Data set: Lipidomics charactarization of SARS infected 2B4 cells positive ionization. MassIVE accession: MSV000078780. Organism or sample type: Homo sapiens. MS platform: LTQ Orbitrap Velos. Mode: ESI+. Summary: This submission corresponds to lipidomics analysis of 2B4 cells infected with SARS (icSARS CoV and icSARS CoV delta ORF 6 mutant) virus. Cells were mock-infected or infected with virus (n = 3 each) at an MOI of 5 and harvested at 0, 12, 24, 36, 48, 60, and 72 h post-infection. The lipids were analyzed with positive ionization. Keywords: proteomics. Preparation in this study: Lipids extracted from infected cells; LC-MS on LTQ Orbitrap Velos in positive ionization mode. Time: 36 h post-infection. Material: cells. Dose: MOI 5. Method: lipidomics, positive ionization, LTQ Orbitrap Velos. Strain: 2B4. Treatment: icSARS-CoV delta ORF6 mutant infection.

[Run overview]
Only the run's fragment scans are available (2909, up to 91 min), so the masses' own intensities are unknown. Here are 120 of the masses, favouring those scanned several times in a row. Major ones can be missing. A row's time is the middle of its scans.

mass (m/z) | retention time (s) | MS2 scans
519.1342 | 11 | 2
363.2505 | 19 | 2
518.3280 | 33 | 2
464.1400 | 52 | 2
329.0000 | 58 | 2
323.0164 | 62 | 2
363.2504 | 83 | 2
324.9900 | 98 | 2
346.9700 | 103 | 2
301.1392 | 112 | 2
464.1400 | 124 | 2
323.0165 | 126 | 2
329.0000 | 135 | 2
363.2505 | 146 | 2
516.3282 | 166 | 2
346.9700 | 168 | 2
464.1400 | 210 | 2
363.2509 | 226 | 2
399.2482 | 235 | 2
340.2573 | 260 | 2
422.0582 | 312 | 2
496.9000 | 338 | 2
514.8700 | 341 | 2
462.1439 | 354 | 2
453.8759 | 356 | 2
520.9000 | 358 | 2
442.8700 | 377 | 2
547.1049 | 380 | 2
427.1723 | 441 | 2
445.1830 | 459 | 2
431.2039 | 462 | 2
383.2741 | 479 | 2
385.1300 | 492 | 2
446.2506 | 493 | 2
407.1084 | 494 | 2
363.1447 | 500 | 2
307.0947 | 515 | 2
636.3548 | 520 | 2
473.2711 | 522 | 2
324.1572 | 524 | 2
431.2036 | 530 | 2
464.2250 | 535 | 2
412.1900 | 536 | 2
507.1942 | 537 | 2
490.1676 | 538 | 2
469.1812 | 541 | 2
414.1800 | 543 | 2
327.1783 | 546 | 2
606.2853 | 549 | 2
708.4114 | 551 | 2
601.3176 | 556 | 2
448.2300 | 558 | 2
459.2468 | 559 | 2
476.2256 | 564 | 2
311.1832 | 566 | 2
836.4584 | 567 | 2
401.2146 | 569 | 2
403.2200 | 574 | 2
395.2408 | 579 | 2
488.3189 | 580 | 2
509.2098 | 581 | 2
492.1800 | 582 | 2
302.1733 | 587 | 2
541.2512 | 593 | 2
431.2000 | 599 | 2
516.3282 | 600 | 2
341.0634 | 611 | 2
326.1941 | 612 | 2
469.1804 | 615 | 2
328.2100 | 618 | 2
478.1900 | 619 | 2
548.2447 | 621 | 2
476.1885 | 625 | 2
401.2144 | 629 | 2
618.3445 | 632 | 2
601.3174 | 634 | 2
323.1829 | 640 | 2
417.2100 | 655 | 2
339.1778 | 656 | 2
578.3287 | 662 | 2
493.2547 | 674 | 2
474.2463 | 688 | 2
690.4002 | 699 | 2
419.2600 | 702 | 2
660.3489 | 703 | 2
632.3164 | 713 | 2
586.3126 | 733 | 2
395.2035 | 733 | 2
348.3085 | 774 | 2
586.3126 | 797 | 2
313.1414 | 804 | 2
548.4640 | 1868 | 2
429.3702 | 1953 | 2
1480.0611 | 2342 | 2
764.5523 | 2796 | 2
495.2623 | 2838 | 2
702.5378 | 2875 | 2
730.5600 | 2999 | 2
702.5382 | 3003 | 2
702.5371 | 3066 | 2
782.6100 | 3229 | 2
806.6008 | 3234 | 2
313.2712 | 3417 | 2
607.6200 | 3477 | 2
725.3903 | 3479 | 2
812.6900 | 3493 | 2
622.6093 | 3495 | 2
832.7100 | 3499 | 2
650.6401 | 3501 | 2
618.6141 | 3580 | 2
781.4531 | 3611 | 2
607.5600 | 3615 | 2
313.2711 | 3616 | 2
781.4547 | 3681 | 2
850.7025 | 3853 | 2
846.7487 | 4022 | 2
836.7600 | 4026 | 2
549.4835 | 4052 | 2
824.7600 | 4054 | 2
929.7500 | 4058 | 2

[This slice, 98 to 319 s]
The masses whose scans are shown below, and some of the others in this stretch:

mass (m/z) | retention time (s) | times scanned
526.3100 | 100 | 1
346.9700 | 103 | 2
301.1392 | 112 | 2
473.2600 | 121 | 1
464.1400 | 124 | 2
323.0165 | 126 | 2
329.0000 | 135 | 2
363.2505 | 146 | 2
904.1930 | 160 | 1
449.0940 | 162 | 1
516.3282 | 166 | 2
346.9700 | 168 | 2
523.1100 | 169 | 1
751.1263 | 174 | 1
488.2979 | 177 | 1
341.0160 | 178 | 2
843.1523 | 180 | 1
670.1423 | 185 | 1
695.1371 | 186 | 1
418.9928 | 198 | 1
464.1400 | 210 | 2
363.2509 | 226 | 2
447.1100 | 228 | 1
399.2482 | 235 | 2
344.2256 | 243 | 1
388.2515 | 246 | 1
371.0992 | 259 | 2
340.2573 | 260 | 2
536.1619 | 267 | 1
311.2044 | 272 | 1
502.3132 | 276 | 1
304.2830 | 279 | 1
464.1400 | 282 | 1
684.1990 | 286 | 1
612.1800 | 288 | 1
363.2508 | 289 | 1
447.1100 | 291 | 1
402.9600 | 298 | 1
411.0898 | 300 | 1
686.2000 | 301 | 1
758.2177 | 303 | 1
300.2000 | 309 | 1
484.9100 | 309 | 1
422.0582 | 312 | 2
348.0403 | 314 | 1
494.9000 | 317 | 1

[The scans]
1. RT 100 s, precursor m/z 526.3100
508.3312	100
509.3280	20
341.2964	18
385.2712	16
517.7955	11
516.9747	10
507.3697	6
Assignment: Best ion formula, uncertain: C24H49NO9P+. Much of the strong signal is not assigned to this ion.

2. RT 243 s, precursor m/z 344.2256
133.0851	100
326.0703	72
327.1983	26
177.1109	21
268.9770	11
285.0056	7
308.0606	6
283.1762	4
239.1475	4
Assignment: C14H30O8, seen as [M+NH4]+; assigned to heptaethylene glycol, OCCOCCOCCOCCOCCOCCOCCO. Confidence 0.97.
Candidates for C14H30O8 [M+NH4]+, with the chance of each: heptaethylene glycol, OCCOCCOCCOCCOCCOCCOCCO 97%; none of these 3%
Fragment ions: 327.1983 C14H31O8+ (NH3 lost); 283.1762 C12H27O7+ (piece *OCCOCCOCCOCCOCCOCCO); 239.1475 C10H23O6+ (piece *OCCOCCOCCOCCOCCO); 177.1109 C8H17O4+ (piece *CCOCCOCCOCCO); 133.0851 C6H13O3+ (piece *CCOCCOCCO)

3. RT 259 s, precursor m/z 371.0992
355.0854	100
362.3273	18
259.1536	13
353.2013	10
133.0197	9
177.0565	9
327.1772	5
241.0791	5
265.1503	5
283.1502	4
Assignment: Likely siloxane background ion. A better scan would help confirm this. Confidence 0.93.

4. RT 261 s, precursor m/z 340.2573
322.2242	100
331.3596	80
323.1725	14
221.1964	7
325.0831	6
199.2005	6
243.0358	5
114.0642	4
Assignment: C18H34N3O3+; most likely C18H33N3O3 as [M+H]+. No structure assigned. A better scan would help confirm this. Confidence 0.77.
Candidates for C18H33N3O3 [M+H]+, with the chance of each: O=C1CCCCCNC(=O)CCCCCNC(=O)CCCCCN1 35%; 1-[4,6-bis(1-hydroxypentyl)-1,3,5-triazin-2-yl]pentan-1-ol, CCCCC(O)c1nc(C(O)CCCC)nc(C(O)CCCC)n1 3%; none of these 62%
Fragment ions: 114.0642 C4H8N3O+

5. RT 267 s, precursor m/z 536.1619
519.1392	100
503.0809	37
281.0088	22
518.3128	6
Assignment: Likely siloxane background ion. A better scan would help confirm this. Confidence 0.93.

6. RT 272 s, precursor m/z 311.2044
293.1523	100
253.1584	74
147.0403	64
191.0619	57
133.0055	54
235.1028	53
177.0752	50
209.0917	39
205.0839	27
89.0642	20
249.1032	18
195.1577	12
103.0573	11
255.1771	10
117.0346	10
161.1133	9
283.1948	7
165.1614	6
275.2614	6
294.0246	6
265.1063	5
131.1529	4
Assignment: Best ion formula, uncertain: C14H31O7+. A better scan would help confirm this. Much of the strong signal is not assigned to this ion.

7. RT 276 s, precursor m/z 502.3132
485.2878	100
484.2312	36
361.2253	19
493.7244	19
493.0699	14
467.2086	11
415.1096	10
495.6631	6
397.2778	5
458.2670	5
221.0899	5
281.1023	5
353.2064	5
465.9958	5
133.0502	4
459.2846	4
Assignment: Best ion formula, uncertain: C29H44NO6+. A better scan would help confirm this. Confidence 0.70.
Fragment ions: 485.2878 C29H41O6+ (NH3 lost); 353.2064 C23H29O3+; 281.1023 C14H17O6+; 133.0502 C5H9O4+

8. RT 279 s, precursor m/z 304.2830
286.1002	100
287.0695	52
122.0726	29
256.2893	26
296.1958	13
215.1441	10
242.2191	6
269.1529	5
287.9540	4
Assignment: Ion formula C17H38NO3+; adduct and structure open. A better scan would help confirm this. Much of the strong signal is not assigned to this ion.

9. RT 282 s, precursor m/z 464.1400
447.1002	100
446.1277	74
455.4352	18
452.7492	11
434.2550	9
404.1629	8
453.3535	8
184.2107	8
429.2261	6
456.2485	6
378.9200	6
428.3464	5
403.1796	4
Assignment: Neutral losses: H2O to 446.1277. Candidate ion formulas, none certain: C30H23ClNO2+, score 0.20; C18H26NO13+, score 0.13. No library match.

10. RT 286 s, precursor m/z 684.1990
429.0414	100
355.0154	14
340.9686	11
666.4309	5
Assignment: Likely siloxane background ion. A better scan would help confirm this. Confidence 0.92.

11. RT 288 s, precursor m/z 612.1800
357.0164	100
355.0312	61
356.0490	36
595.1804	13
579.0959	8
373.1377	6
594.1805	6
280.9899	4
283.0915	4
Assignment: Likely siloxane background ion. A better scan would help confirm this. Confidence 0.93.

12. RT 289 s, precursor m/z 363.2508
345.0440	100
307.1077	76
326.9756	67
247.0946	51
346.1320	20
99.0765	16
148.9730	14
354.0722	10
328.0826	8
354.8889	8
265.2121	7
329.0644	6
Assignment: Best ion formula, uncertain: C22H35O4+. A better scan would help confirm this. Much of the strong signal is not assigned to this ion.

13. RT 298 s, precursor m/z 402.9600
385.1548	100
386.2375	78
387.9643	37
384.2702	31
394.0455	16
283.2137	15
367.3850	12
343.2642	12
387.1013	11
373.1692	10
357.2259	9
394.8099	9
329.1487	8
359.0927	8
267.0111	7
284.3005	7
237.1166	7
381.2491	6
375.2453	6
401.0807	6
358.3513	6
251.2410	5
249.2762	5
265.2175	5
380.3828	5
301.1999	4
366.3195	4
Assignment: Likely inorganic or metal-containing ion. A better scan would help confirm this. Confidence 0.66.

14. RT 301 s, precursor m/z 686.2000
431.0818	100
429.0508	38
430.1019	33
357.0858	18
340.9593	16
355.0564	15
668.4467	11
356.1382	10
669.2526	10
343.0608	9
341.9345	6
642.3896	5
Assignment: Candidate ion formulas, none certain: C26H41NO18P+, score 0.12. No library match.

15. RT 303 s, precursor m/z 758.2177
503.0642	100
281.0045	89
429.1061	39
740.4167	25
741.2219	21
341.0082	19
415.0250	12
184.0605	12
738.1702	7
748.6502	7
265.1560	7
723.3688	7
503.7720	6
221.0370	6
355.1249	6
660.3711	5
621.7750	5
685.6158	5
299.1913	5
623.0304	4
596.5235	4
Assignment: Likely siloxane background ion. A better scan would help confirm this. Confidence 0.93.

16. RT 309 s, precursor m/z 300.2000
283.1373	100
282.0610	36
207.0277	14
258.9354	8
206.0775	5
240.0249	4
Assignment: Best ion formula, uncertain: C12H30NO7+. A better scan would help confirm this. Much of the strong signal is not assigned to this ion.

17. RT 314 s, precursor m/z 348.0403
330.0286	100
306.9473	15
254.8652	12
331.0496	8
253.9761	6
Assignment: Likely inorganic or metal-containing ion. A better scan would help confirm this. Confidence 0.70.

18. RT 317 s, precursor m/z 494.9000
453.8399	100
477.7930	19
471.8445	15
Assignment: Likely inorganic or metal-containing ion. A better scan would help confirm this. Confidence 0.77.

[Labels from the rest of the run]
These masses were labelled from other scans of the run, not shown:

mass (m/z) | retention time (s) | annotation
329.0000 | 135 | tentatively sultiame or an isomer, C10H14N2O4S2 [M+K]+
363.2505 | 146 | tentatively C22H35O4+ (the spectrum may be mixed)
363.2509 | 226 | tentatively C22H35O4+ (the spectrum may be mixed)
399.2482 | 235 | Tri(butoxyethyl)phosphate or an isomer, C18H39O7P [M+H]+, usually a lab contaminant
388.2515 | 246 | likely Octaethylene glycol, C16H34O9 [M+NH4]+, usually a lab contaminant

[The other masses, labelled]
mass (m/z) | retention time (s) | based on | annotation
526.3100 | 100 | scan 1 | tentatively C24H49NO9P+ (the spectrum may be mixed)
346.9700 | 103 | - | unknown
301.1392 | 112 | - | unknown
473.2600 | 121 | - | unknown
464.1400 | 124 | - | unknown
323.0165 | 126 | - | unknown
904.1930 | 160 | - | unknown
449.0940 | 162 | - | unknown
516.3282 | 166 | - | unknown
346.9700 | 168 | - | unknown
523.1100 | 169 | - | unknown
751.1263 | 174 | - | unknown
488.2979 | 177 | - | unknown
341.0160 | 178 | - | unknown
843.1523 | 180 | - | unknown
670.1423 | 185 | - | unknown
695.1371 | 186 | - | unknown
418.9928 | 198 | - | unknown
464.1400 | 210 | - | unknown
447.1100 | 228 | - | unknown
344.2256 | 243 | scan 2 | heptaethylene glycol, C14H30O8 [M+NH4]+, usually a lab contaminant
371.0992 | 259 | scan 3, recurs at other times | probably a siloxane background ion (perhaps background, or a peak's tail)
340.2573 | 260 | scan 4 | probably C18H33N3O3 [M+H]+
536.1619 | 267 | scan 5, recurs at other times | probably a siloxane background ion (perhaps background, or a peak's tail)
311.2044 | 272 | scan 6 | tentatively C14H31O7+ (the spectrum may be mixed)
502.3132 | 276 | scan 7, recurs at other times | tentatively C29H44NO6+ (perhaps background, or a peak's tail)
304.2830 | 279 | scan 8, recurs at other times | probably C17H38NO3+ (the spectrum may be mixed) (perhaps background, or a peak's tail)
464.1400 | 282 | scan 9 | unknown
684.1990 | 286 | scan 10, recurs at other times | probably a siloxane background ion (perhaps background, or a peak's tail)
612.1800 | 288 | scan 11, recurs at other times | probably a siloxane background ion (perhaps background, or a peak's tail)
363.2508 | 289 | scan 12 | tentatively C22H35O4+ (the spectrum may be mixed)
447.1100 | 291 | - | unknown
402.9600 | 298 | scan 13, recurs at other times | probably an inorganic or metal-containing ion (perhaps background, or a peak's tail)
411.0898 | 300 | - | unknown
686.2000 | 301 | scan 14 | unknown
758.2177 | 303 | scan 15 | probably a siloxane background ion
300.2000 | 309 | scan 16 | tentatively C12H30NO7+ (the spectrum may be mixed)
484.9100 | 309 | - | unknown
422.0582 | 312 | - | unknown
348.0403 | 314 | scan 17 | probably an inorganic or metal-containing ion
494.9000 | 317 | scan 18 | probably an inorganic or metal-containing ion